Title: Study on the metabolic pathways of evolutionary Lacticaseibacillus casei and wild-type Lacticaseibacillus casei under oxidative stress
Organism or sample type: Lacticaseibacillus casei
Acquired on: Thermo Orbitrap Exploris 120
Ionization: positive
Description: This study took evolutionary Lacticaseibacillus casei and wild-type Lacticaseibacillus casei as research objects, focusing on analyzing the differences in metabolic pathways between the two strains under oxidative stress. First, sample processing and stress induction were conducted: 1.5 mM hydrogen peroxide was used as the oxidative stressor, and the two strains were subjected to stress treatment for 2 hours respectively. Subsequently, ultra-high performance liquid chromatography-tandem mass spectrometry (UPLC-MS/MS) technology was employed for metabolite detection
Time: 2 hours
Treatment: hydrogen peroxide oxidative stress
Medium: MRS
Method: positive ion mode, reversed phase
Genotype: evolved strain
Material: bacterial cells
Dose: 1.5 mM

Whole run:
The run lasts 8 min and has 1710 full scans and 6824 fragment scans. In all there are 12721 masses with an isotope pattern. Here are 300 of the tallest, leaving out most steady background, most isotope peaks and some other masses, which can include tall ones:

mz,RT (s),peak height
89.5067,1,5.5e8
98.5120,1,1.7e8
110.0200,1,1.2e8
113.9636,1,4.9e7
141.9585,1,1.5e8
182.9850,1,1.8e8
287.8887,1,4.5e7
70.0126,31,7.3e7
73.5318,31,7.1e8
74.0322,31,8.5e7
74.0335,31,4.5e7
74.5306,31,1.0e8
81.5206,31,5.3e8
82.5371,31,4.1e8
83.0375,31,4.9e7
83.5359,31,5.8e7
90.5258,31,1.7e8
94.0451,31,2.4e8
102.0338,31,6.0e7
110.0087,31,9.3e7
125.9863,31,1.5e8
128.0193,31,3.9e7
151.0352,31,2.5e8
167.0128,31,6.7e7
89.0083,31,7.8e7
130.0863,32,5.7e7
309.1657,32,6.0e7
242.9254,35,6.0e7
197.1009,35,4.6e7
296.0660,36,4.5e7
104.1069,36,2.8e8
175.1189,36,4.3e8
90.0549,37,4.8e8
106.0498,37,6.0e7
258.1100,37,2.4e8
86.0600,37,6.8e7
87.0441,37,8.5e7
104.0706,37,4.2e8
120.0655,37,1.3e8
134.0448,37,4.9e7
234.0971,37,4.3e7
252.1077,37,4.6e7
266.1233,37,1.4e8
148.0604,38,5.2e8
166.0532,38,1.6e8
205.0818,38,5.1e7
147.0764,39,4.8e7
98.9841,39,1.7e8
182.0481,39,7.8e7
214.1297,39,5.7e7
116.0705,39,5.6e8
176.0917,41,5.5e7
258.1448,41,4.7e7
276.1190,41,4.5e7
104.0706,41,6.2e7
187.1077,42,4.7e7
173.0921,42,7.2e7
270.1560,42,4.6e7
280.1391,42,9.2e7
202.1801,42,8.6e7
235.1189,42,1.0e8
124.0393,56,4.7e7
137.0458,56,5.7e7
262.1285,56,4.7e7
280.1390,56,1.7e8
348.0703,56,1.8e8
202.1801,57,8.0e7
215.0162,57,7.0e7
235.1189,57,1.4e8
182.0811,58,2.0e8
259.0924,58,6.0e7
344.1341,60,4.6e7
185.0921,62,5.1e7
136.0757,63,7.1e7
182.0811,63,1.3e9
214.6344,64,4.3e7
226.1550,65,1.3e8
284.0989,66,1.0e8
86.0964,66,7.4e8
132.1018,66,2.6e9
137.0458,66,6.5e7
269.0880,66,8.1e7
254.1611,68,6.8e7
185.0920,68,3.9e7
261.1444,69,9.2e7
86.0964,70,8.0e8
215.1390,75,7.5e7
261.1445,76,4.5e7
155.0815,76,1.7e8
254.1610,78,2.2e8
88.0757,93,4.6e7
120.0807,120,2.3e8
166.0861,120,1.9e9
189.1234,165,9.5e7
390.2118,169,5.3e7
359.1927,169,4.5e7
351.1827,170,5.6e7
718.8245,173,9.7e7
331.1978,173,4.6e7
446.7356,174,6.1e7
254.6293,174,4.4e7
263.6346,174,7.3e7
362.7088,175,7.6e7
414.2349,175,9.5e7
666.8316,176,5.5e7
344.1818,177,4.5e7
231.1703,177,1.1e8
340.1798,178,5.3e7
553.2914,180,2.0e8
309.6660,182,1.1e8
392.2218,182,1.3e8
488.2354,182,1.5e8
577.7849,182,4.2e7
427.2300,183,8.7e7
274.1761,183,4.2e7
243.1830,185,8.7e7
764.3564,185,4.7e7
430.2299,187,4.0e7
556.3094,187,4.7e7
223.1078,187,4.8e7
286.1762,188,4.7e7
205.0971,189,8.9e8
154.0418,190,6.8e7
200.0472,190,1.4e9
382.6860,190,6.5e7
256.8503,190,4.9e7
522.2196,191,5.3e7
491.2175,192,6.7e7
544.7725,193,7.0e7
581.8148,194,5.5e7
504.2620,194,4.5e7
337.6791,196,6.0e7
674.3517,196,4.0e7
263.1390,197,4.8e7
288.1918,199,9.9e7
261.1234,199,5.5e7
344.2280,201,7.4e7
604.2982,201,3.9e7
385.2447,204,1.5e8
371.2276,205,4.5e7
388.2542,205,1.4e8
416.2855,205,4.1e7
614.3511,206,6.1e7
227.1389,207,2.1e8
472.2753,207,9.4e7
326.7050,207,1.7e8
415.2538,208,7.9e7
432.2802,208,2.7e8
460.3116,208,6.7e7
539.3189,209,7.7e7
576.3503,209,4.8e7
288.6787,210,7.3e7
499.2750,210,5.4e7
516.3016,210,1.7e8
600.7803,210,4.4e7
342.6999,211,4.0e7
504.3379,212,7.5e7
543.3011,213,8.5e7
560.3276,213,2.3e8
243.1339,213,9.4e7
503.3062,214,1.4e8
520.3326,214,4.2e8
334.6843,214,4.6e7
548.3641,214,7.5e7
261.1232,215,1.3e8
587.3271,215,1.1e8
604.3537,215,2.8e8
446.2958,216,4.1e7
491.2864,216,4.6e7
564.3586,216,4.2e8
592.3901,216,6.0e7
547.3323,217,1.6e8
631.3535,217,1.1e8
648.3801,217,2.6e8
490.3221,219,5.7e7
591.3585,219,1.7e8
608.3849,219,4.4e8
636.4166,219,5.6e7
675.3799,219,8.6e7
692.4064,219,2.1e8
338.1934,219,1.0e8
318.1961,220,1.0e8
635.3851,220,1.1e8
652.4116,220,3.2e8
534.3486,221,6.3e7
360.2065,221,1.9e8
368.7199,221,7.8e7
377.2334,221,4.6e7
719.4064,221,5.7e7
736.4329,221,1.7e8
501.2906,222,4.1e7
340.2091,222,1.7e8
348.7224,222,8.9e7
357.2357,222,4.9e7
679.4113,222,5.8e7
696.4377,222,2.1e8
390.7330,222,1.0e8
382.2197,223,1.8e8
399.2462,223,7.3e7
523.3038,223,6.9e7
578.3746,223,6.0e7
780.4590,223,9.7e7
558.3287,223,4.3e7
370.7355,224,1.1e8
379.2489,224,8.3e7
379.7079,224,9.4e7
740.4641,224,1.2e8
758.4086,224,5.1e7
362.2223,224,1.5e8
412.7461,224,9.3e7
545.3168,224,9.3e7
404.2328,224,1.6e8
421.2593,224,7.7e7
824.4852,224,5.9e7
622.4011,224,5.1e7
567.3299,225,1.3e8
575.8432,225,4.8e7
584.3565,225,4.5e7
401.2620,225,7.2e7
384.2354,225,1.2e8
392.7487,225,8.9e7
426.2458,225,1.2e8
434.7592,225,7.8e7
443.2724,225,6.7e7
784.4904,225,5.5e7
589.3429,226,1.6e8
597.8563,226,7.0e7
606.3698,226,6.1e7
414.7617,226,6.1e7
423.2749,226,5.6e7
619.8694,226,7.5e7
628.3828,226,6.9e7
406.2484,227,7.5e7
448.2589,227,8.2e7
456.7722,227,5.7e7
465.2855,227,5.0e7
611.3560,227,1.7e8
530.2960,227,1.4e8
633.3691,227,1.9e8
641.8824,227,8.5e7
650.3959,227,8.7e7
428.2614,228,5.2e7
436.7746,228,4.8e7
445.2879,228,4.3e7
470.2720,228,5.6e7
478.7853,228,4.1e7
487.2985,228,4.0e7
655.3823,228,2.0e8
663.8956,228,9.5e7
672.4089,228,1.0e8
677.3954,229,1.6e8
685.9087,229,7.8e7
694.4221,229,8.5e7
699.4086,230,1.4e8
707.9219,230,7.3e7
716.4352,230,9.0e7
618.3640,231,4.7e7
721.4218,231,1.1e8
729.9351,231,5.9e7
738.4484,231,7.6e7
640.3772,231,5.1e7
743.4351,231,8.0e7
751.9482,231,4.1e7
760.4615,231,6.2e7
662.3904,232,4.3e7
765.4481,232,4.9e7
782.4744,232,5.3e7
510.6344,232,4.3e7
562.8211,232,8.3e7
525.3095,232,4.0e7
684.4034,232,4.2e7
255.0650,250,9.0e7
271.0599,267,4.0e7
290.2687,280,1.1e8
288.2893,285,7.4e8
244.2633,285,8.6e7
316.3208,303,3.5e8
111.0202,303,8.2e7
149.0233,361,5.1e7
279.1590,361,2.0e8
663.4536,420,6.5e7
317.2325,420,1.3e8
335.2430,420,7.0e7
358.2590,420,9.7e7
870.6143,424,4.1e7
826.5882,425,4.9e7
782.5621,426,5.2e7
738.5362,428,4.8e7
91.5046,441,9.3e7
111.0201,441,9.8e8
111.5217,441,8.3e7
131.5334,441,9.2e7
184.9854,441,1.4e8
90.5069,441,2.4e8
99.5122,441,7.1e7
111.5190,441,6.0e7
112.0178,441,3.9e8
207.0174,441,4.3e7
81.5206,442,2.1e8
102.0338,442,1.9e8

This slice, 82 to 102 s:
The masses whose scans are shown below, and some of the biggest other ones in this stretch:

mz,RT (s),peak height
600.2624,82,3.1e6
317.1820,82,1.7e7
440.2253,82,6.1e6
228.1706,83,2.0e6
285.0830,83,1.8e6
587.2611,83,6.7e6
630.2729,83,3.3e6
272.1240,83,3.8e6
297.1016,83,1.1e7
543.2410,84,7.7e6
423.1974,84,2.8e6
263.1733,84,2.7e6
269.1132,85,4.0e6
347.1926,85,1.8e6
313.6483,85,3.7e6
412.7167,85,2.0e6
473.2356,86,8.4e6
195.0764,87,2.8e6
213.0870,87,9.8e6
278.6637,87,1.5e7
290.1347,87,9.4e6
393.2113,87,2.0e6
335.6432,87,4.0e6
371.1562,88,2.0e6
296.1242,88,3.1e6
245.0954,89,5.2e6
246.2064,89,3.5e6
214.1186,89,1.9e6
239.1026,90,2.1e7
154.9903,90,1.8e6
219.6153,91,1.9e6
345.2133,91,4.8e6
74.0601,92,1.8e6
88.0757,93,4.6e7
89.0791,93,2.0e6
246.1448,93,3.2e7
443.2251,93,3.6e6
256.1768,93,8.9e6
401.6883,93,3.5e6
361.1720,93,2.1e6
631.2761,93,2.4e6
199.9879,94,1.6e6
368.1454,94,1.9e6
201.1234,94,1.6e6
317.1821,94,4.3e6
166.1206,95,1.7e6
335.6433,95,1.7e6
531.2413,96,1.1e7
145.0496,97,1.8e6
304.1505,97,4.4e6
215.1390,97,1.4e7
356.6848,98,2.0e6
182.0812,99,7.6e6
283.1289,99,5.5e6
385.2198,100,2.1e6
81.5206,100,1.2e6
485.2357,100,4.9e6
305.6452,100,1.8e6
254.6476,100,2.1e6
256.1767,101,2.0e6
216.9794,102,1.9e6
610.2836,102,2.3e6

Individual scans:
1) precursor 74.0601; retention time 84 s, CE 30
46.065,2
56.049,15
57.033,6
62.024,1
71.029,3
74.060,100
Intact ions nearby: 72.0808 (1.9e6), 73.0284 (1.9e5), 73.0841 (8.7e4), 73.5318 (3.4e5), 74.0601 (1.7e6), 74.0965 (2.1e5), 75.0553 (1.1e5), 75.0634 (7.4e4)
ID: The ion is C3H8NO+. Possibly formed in the source. (p = 1.00).
Fragment ions: 74.060 C3H8NO+ (precursor); 57.033 C3H5O+ (NH3 lost); 56.049 C3H6N+ (H2O lost); 46.065 C2H8N+ (CO lost)

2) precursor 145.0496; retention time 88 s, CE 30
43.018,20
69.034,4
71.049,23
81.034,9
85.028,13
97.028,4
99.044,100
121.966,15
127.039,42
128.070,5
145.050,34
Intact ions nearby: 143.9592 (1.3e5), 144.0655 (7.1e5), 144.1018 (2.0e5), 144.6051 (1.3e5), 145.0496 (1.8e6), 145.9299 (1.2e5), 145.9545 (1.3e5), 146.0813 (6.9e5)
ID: The ion is C6H9O4+. (p = 1.00).
Fragment ions: 145.050 C6H9O4+ (precursor); 127.039 C6H7O3+ (H2O lost); 99.044 C5H7O2+ (CH2O2 lost); 97.028 C5H5O2+ (CH4O2 lost); 85.028 C4H5O2+ (C2H4O2 lost); 81.034 C5H5O+ (CH2O2 + H2O lost); 71.049 C4H7O+ (C2H2O3 lost); 69.034 C4H5O+ (C2H4O3 lost); 43.018 C2H3O+ (C4H6O3 lost)

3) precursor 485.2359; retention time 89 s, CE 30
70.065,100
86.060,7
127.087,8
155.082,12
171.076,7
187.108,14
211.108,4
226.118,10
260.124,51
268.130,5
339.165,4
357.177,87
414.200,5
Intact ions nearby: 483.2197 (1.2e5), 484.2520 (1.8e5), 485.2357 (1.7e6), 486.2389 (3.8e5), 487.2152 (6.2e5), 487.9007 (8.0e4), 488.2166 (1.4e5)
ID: Ion C20H33N6O8+, likely [M+H]+ of C20H32N6O8; structure open. (p = 0.96). Class: Polypeptides.
Fragment ions: 357.177 C15H25N4O6+ (C5H8N2O2 lost); 339.165 C15H23N4O5+ (C5H10N2O3 lost); 268.130 C12H18N3O4+; 260.124 C10H18N3O5+; 226.118 C10H16N3O3+; 211.108 C10H15N2O3+; 187.108 C8H15N2O3+; 171.076 C7H11N2O3+; 155.082 C7H11N2O2+; 127.087 C6H11N2O+; 86.060 C4H8NO+; 70.065 C4H8N+

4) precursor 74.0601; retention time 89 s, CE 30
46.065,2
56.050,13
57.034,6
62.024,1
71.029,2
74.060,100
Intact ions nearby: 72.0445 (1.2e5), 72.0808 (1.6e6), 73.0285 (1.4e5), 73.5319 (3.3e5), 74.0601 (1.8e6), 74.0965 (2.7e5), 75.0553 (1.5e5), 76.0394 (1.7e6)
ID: The ion is C3H8NO+. Possibly formed in the source. (p = 1.00).
Fragment ions: 74.060 C3H8NO+ (precursor); 57.034 C3H5O+ (NH3 lost); 56.050 C3H6N+ (H2O lost); 46.065 C2H8N+ (CO lost)

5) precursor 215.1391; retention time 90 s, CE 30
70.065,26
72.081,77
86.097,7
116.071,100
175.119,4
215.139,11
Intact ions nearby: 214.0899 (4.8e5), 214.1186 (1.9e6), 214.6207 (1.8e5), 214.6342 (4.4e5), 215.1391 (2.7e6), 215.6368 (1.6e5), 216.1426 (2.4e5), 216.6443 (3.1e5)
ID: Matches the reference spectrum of Valylproline. Formula C10H18N2O3, ion [M+H]+, structure CC(C)C(N)C(=O)N1CCCC1C(=O)O.
Fragment ions: 215.139 C10H19N2O3+ (precursor); 116.071 C5H10NO2+ (piece *N1CCCC1C(=O)O); 86.097 C5H12N+ (C5H7NO3 lost); 72.081 C4H10N+ valine immonium; 70.065 C4H8N+ pyrrolinium (proline/pyrrolidine immonium)

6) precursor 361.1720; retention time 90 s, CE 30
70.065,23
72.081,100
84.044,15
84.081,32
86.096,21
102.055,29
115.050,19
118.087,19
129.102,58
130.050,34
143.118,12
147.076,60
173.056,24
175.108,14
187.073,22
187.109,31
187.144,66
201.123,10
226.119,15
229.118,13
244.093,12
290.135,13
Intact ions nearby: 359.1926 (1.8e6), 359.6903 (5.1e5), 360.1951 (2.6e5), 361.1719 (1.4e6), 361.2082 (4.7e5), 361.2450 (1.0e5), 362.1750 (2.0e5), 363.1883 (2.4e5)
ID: Ion C14H25N4O7+, likely [M+H]+ of C14H24N4O7; structure open. (p = 0.94).
Fragment ions: 290.135 C11H20N3O6+ (C3H5NO lost); 244.093 C9H14N3O5+ (C5H11NO2 lost); 229.118 C10H17N2O4+ (C4H8N2O3 lost); 226.119 C10H16N3O3+ (C4H9NO4 lost); 201.123 C9H17N2O3+ (C5H8N2O4 lost); 187.144 C9H19N2O2+ (C5H6N2O5 lost); 175.108 C7H15N2O3+ (C7H10N2O4 lost); 173.056 C6H9N2O4+ (C8H16N2O3 lost); 147.076 C5H11N2O3+; 143.118 C7H15N2O+; 130.050 C5H8NO3+; 129.102 C6H13N2O+; 118.087 C5H12NO2+; 115.050 C4H7N2O2+; 102.055 C4H8NO2+; 86.096 C5H12N+; 84.081 C5H10N+; 84.044 C4H6NO+; 72.081 C4H10N+; 70.065 C4H8N+

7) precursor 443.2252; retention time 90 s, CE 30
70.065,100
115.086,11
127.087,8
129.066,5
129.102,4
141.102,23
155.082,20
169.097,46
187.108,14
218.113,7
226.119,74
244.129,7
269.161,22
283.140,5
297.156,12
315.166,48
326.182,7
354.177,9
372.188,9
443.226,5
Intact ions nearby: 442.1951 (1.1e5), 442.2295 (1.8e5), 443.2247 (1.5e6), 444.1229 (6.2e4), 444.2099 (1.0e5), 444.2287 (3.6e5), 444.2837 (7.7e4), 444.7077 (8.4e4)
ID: Ion C18H31N6O7+, likely [M+H]+ of C18H30N6O7; structure open. (p = 0.95).
Fragment ions: 443.226 C18H31N6O7+ (precursor); 372.188 C15H26N5O6+ (C3H5NO lost); 354.177 C15H24N5O5+ (C3H7NO2 lost); 326.182 C14H24N5O4+ (C4H7NO3 lost); 315.166 C13H23N4O5+ (C5H8N2O2 lost); 297.156 C13H21N4O4+ (C5H10N2O3 lost); 283.140 C12H19N4O4+ (C6H12N2O3 lost); 269.161 C12H21N4O3+ (C6H10N2O4 lost); 244.129 C10H18N3O4+ (C8H13N3O3 lost); 226.119 C10H16N3O3+; 218.113 C8H16N3O4+; 187.108 C8H15N2O3+; 169.097 C8H13N2O2+; 155.082 C7H11N2O2+; 141.102 C7H13N2O+; 129.102 C6H13N2O+; 129.066 C5H9N2O2+; 127.087 C6H11N2O+; 115.086 C5H11N2O+; 70.065 C4H8N+
Structure candidates for C18H30N6O7 [M+H]+, most likely first: 0.18 CC(N)C(=O)NCC(=O)N1CCCC1C(=O)NC(C)C(=O)NCC(=O)NC(C)C(=O)O (in silico); 0.82 something else

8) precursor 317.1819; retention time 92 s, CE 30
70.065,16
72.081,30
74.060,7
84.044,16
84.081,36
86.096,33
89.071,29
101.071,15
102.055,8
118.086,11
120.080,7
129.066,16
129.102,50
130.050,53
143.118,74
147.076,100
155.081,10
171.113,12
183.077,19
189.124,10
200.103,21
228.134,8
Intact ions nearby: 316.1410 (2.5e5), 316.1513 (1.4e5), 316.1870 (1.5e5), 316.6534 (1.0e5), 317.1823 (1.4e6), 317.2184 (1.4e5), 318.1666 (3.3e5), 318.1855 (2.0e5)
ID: Ion C13H25N4O5+, likely [M+H]+ of C13H24N4O5; structure open. (p = 1.00).
Fragment ions: 228.134 C10H18N3O3+ (C3H7NO2 lost); 200.103 C8H14N3O3+ (C5H11NO2 lost); 171.113 C8H15N2O2+ (C5H10N2O3 lost); 155.081 C7H11N2O2+ (C6H14N2O3 lost); 147.076 C5H11N2O3+ (C8H14N2O2 lost); 143.118 C7H15N2O+ (C6H10N2O4 lost); 130.050 C5H8NO3+ (C8H17N3O2 lost); 129.102 C6H13N2O+ (C7H12N2O4 lost); 129.066 C5H9N2O2+ (C8H16N2O3 lost); 120.080 C8H10N+ (C5H15N3O5 lost); 118.086 C5H12NO2+ (C8H13N3O3 lost); 102.055 C4H8NO2+; 101.071 C4H9N2O+; 89.071 C3H9N2O+; 86.096 C5H12N+; 84.081 C5H10N+; 84.044 C4H6NO+; 74.060 C3H8NO+; 72.081 C4H10N+; 70.065 C4H8N+

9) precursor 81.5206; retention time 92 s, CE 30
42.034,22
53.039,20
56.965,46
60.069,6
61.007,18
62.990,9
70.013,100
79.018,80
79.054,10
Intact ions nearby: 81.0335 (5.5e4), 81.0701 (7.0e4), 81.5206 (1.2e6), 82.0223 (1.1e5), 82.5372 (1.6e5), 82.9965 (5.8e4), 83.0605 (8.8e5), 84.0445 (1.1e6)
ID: No annotation.

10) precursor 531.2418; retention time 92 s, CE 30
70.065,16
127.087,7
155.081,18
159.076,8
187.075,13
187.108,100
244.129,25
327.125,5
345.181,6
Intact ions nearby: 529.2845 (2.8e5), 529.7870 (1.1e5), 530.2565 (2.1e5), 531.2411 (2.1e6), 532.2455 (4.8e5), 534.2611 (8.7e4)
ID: Ion C21H35N6O10+, likely [M+H]+ of C21H34N6O10; structure open. (p = 0.97).
Fragment ions: 345.181 C19H25N2O4+ (C2H10N4O6 lost); 327.125 C8H19N6O8+; 244.129 C10H18N3O4+; 187.108 C8H15N2O3+; 187.075 C12H11O2+; 159.076 C6H11N2O3+; 155.081 C7H11N2O2+; 127.087 C6H11N2O+; 70.065 C4H8N+

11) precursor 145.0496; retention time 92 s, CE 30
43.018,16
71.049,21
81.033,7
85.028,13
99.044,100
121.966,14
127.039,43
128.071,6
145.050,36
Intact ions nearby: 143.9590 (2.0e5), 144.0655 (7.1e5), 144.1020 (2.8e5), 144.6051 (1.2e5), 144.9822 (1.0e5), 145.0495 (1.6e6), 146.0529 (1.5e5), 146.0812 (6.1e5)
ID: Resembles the [M+H-H2O]+ spectrum of Monomethyl glutaric acid (COC(=O)CCCC(=O)O, m/z 129.0546); the precursor differs by +O. (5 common, 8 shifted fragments) That gives C6H9O4+. The formula is firmer than the structure.
Fragment ions: 145.050 C6H9O4+ (precursor); 127.039 C6H7O3+ (H2O lost); 99.044 C5H7O2+ (CH2O2 lost); 85.028 C4H5O2+ (C2H4O2 lost); 81.033 C5H5O+ (CH2O2 + H2O lost); 71.049 C4H7O+ (C2H2O3 lost)

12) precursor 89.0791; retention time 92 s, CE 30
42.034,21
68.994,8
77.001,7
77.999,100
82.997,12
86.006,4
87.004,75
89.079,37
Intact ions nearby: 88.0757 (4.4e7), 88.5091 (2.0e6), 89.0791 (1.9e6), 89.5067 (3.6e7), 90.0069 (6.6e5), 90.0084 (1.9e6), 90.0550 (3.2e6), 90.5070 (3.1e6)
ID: The ion is C4H10NO+. What was isolated is the M+1 isotope of that ion. The spectrum may be mixed.

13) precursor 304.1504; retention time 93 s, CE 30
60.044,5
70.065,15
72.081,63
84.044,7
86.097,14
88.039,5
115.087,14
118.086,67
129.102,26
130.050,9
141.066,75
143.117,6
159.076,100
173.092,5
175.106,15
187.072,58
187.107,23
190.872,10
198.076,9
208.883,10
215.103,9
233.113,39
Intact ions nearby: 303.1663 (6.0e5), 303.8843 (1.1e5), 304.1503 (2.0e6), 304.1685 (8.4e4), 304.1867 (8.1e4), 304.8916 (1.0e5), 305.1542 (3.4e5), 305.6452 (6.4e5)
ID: Ion C12H22N3O6+, likely [M+H]+ of C12H21N3O6; structure open. (p = 0.98).
Fragment ions: 233.113 C9H17N2O5+ (C3H5NO lost); 215.103 C9H15N2O4+ (C3H7NO2 lost); 198.076 C9H12NO4+ (C3H10N2O2 lost); 187.107 C8H15N2O3+ (C4H7NO3 lost); 187.072 C7H11N2O4+ (C5H11NO2 lost); 173.092 C7H13N2O3+ (C5H9NO3 lost); 159.076 C6H11N2O3+ (C6H11NO3 lost); 143.117 C7H15N2O+ (C5H7NO5 lost); 141.066 C6H9N2O2+ (C6H13NO4 lost); 130.050 C5H8NO3+ (C7H14N2O3 lost); 129.102 C6H13N2O+ (C6H9NO5 lost); 118.086 C5H12NO2+ (C7H10N2O4 lost); 115.087 C5H11N2O+ (C7H11NO5 lost); 88.039 C3H6NO2+; 86.097 C5H12N+; 84.044 C4H6NO+; 72.081 C4H10N+; 70.065 C4H8N+; 60.044 C2H6NO+

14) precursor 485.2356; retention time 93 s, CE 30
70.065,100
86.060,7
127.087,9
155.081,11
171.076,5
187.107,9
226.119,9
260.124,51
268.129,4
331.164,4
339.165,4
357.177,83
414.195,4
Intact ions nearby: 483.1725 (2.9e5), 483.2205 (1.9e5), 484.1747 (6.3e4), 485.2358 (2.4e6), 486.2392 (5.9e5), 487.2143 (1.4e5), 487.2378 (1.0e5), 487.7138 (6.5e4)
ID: Ion C20H33N6O8+, likely [M+H]+ of C20H32N6O8; structure open. (p = 0.96). Class: Polypeptides.
Fragment ions: 357.177 C15H25N4O6+ (C5H8N2O2 lost); 268.129 C12H18N3O4+; 260.124 C10H18N3O5+; 226.119 C10H16N3O3+; 187.107 C8H15N2O3+; 171.076 C7H11N2O3+; 155.081 C7H11N2O2+; 127.087 C6H11N2O+; 86.060 C4H8NO+; 70.065 C4H8N+

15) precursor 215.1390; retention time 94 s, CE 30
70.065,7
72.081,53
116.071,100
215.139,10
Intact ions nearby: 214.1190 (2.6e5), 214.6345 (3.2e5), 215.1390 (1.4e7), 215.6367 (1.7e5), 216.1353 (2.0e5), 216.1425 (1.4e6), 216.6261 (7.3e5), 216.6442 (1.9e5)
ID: Putatively Valylproline (C10H18N2O3, [M+H]+): O=C(O)C1CCCN1C(=O)C(N)C(C)C.
Fragment ions: 215.139 C10H19N2O3+ (precursor); 116.071 C5H10NO2+ (piece *N1CCCC1C(=O)O); 72.081 C4H10N+ valine immonium; 70.065 C4H8N+ pyrrolinium (proline/pyrrolidine immonium)

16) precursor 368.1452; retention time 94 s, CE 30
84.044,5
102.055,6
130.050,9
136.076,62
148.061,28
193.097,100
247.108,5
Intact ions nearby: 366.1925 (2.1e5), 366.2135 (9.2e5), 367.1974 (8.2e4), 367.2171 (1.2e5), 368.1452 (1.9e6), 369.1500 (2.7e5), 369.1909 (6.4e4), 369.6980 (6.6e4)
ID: Tentatively Gly-Tyr-Glu, NCC(=O)NC(Cc1ccc(O)cc1)C(=O)NC(CCC(=O)O)C(=O)O or a related isomer (C16H21N3O7, [M+H]+). (p = 0.53).
Fragment ions: 247.108 C13H15N2O3+ (C3H7NO4 lost); 193.097 C10H13N2O2+ (C6H9NO5 lost); 148.061 C5H10NO4+; 136.076 C8H10NO+; 130.050 C5H8NO3+; 102.055 C4H8NO2+; 84.044 C4H6NO+

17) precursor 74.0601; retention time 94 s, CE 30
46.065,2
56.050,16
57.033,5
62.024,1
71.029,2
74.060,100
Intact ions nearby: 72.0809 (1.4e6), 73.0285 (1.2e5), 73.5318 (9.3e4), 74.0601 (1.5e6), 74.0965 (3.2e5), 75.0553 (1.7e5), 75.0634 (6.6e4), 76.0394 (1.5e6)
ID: The ion is C3H8NO+. Possibly formed in the source. (p = 1.00).
Fragment ions: 74.060 C3H8NO+ (precursor); 57.033 C3H5O+ (NH3 lost); 56.050 C3H6N+ (H2O lost); 46.065 C2H8N+ (CO lost)

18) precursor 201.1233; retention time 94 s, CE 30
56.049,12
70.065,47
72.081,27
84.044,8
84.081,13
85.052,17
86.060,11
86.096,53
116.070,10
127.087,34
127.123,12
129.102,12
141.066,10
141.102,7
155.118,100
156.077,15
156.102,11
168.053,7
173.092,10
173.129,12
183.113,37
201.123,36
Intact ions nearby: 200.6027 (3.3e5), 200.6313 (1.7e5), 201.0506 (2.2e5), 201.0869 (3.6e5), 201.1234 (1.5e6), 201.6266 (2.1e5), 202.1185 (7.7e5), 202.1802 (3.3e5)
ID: Ion C9H17N2O3+, likely [M+H]+ of C9H16N2O3; structure open. (p = 0.86) The spectrum may be mixed.
Fragment ions: 201.123 C9H17N2O3+ (precursor); 183.113 C9H15N2O2+ (H2O lost); 173.129 C8H17N2O2+ (CO lost); 173.092 C7H13N2O3+ (C2H4 lost); 156.102 C8H14NO2+ (CH3NO lost); 155.118 C8H15N2O+ (CH2O2 lost); 141.102 C7H13N2O+ (C2H4O2 lost); 141.066 C6H9N2O2+ (C3H8O lost); 129.102 C6H13N2O+ (C3H4O2 lost); 127.123 C7H15N2+ (C2H2O3 lost); 127.087 C6H11N2O+ (C3H6O2 lost); 116.070 C5H10NO2+ (C4H7NO lost); 86.096 C5H12N+ (C4H5NO3 lost); 86.060 C4H8NO+ (C5H9NO2 lost); 84.081 C5H10N+ (C4H7NO3 lost); 84.044 C4H6NO+ (C5H11NO2 lost); 72.081 C4H10N+ (C5H7NO3 lost); 70.065 C4H8N+ (C5H9NO3 lost); 56.049 C3H6N+ (C6H11NO3 lost)
Structure candidates for C9H16N2O3 [M+H]+, most likely first: 0.41 3-[(1R)-1-hydroxyethyl]-6-propan-2-ylpiperazine-2,5-dione, CC(C)C1NC(=O)C(C(C)O)NC1=O; 0.59 something else

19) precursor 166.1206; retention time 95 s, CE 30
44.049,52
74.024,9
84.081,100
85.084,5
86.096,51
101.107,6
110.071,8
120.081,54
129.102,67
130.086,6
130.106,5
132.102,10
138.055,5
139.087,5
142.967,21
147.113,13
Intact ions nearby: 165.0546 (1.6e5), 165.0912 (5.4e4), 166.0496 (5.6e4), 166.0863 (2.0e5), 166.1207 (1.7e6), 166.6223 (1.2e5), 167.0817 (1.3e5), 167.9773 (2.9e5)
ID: Best ion formula, uncertain: C10H16NO+. (p = 0.83).
Fragment ions: 120.081 C8H10N+ (C2H6O lost); 86.096 C5H12N+ (C5H4O lost); 84.081 C5H10N+ (C5H6O lost); 44.049 C2H6N+ (C8H10O lost)

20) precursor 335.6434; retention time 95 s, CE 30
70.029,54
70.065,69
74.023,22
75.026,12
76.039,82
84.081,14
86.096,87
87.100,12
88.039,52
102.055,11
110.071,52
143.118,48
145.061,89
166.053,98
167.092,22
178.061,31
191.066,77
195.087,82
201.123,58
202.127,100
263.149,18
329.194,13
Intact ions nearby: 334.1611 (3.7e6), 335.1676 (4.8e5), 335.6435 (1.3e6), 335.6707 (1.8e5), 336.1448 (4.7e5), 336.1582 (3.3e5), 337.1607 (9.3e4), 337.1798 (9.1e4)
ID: Small ions: 110.071 C5H8N3+, 102.055 C4H8NO2+, 88.039 C3H6NO2+, 86.096 C5H12N+, 84.081 C5H10N+, 76.039 C2H6NO2+, 74.023 C2H4NO2+, 70.065 C4H8N+, 70.029 C3H4NO+. Possible markers: 110.071 (histidine immonium), 86.096 (leucine or isoleucine immonium), 70.065 (proline immonium). The spectrum may be mixed.

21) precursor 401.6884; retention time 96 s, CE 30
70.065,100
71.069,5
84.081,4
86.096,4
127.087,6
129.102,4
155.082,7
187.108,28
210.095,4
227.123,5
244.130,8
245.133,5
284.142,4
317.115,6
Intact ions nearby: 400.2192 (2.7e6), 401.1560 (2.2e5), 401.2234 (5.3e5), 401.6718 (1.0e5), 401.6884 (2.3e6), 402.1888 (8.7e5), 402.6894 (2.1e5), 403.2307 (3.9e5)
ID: Small ions: 155.082 C7H11N2O2+, 127.087 C6H11N2O+, 70.065 C4H8N+. Possible markers: 70.065 (proline immonium).

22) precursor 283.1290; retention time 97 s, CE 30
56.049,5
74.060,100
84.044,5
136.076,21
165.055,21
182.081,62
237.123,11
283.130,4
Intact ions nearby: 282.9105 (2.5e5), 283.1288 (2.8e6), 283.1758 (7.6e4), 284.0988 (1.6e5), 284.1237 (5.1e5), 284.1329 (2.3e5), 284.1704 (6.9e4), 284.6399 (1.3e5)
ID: [M+H]+ of C13H18N2O5; probably Thr-Tyr, CC(O)C(N)C(=O)NC(Cc1ccc(O)cc1)C(=O)O or a near isomer. (p = 0.76).
Fragment ions: 283.130 C13H19N2O5+ (precursor); 237.123 C12H17N2O3+ (CH2O2 lost); 182.081 C9H12NO3+ (C4H7NO2 lost); 165.055 C9H9O3+ (C4H10N2O2 lost); 136.076 C8H10NO+ (C5H9NO4 lost); 84.044 C4H6NO+ (C9H13NO4 lost); 74.060 C3H8NO+; 56.049 C3H6N+

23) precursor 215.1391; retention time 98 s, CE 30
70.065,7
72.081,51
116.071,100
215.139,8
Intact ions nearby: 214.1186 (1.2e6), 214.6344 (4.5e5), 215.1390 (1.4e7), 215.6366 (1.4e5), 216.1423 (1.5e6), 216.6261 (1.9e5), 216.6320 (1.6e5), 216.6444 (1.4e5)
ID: [M+H]+ of C10H18N2O3; probably Valylproline, CC(C)C(N)C(=O)N1CCCC1C(=O)O or a near isomer. (p = 0.77).
Fragment ions: 215.139 C10H19N2O3+ (precursor); 116.071 C5H10NO2+ (C5H9NO lost); 72.081 C4H10N+ (C6H9NO3 lost); 70.065 C4H8N+ (C6H11NO3 lost)

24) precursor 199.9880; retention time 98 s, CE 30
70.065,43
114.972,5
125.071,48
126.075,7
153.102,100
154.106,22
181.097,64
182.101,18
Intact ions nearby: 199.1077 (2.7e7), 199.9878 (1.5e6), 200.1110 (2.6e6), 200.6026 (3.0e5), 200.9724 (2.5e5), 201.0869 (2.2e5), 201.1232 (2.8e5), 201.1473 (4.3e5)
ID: Likely metal adduct ion. This scan alone may not settle the call. (p = 0.72) The spectrum may be mixed.

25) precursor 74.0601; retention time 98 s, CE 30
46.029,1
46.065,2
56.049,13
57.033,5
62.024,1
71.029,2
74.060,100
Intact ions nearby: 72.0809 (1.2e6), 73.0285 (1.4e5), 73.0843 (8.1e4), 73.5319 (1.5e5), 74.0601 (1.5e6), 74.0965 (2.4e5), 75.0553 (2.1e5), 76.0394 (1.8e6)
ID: Ion C3H8NO+, likely [M+H]+ of C3H7NO; structure open. (p = 0.95).
Fragment ions: 74.060 C3H8NO+ (precursor); 57.033 C3H5O+ (NH3 lost); 56.049 C3H6N+ (H2O lost); 46.065 C2H8N+ (CO lost); 46.029 CH4NO+ (C2H4 lost)
Structure candidates for C3H7NO [M+H]+, most likely first: 0.35 Aminoacetone, CC(=O)CN; 0.04 Propanamide, CCC(N)=O; 0.03 3-Aminopropanal, NCCC=O; 0.58 something else

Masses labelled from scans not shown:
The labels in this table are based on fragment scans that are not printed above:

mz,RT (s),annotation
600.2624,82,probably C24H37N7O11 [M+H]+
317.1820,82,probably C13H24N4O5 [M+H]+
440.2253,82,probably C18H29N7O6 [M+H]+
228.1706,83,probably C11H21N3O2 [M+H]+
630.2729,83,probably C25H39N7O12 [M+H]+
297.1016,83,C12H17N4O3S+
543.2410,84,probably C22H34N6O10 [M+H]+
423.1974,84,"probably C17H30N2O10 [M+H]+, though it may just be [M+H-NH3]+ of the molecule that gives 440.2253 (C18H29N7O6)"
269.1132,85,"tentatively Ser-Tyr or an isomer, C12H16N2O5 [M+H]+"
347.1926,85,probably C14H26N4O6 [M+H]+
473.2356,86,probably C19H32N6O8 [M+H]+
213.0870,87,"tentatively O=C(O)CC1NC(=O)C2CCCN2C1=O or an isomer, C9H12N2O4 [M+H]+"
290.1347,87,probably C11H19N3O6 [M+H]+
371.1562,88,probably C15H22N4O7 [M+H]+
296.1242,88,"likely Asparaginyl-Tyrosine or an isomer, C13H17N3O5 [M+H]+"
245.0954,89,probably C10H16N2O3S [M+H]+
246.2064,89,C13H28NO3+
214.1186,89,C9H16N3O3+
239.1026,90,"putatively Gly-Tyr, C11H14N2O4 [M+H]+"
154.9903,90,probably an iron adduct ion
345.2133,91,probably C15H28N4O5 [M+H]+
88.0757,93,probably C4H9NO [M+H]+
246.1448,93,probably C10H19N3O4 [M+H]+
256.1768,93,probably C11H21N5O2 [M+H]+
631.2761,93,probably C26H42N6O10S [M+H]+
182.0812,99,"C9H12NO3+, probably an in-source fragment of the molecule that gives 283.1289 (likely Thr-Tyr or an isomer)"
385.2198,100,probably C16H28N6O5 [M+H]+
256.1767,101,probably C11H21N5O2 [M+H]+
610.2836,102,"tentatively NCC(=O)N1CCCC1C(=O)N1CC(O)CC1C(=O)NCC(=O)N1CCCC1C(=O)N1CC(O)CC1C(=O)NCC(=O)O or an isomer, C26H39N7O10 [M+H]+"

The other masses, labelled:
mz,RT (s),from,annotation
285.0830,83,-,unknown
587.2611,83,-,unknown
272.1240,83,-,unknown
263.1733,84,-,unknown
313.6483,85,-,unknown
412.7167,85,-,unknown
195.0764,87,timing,probably [M+H-H2O]+ of the molecule that gives 213.0870 (tentatively O=C(O)CC1NC(=O)C2CCCN2C1=O or an isomer)
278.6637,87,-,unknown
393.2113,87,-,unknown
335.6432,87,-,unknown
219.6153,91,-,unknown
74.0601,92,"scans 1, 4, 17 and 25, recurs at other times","probably C3H7NO [M+H]+ (perhaps background, or a peak's tail)"
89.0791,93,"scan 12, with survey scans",probably an isotope peak of 88.0757
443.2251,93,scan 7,probably C18H30N6O7 [M+H]+
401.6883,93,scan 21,unknown
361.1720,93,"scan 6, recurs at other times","probably C14H24N4O7 [M+H]+ (perhaps background, or a peak's tail)"
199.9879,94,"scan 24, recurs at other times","probably a metal adduct ion (perhaps background, or a peak's tail)"
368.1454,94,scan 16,"tentatively Gly-Tyr-Glu or an isomer, C16H21N3O7 [M+H]+"
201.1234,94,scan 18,probably C9H16N2O3 [M+H]+ (the spectrum may be mixed)
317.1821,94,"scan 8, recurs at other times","probably C13H24N4O5 [M+H]+ (perhaps background, or a peak's tail)"
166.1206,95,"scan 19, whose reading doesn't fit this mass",unknown
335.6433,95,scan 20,unknown
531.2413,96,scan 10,probably C21H34N6O10 [M+H]+
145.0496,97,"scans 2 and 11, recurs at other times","C6H9O4+ (perhaps background, or a peak's tail)"
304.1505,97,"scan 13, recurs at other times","probably C12H21N3O6 [M+H]+ (perhaps background, or a peak's tail)"
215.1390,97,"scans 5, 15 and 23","putatively Valylproline, C10H18N2O3 [M+H]+"
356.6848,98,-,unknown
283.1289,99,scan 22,"likely Thr-Tyr or an isomer, C13H18N2O5 [M+H]+"
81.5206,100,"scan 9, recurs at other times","unknown (perhaps background, or a peak's tail)"
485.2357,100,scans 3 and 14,probably C20H32N6O8 [M+H]+
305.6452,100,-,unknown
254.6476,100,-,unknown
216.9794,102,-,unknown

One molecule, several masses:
- At 87 s, 2 masses probably come from one molecule, tentatively O=C(O)CC1NC(=O)C2CCCN2C1=O or an isomer (C9H12N2O4): 213.0870 [M+H]+ and 195.0764 [M+H-H2O]+.
- At 99 s, 2 masses probably come from one molecule, likely Thr-Tyr or an isomer (C13H18N2O5): 283.1289 [M+H]+ and 182.0812 fragment.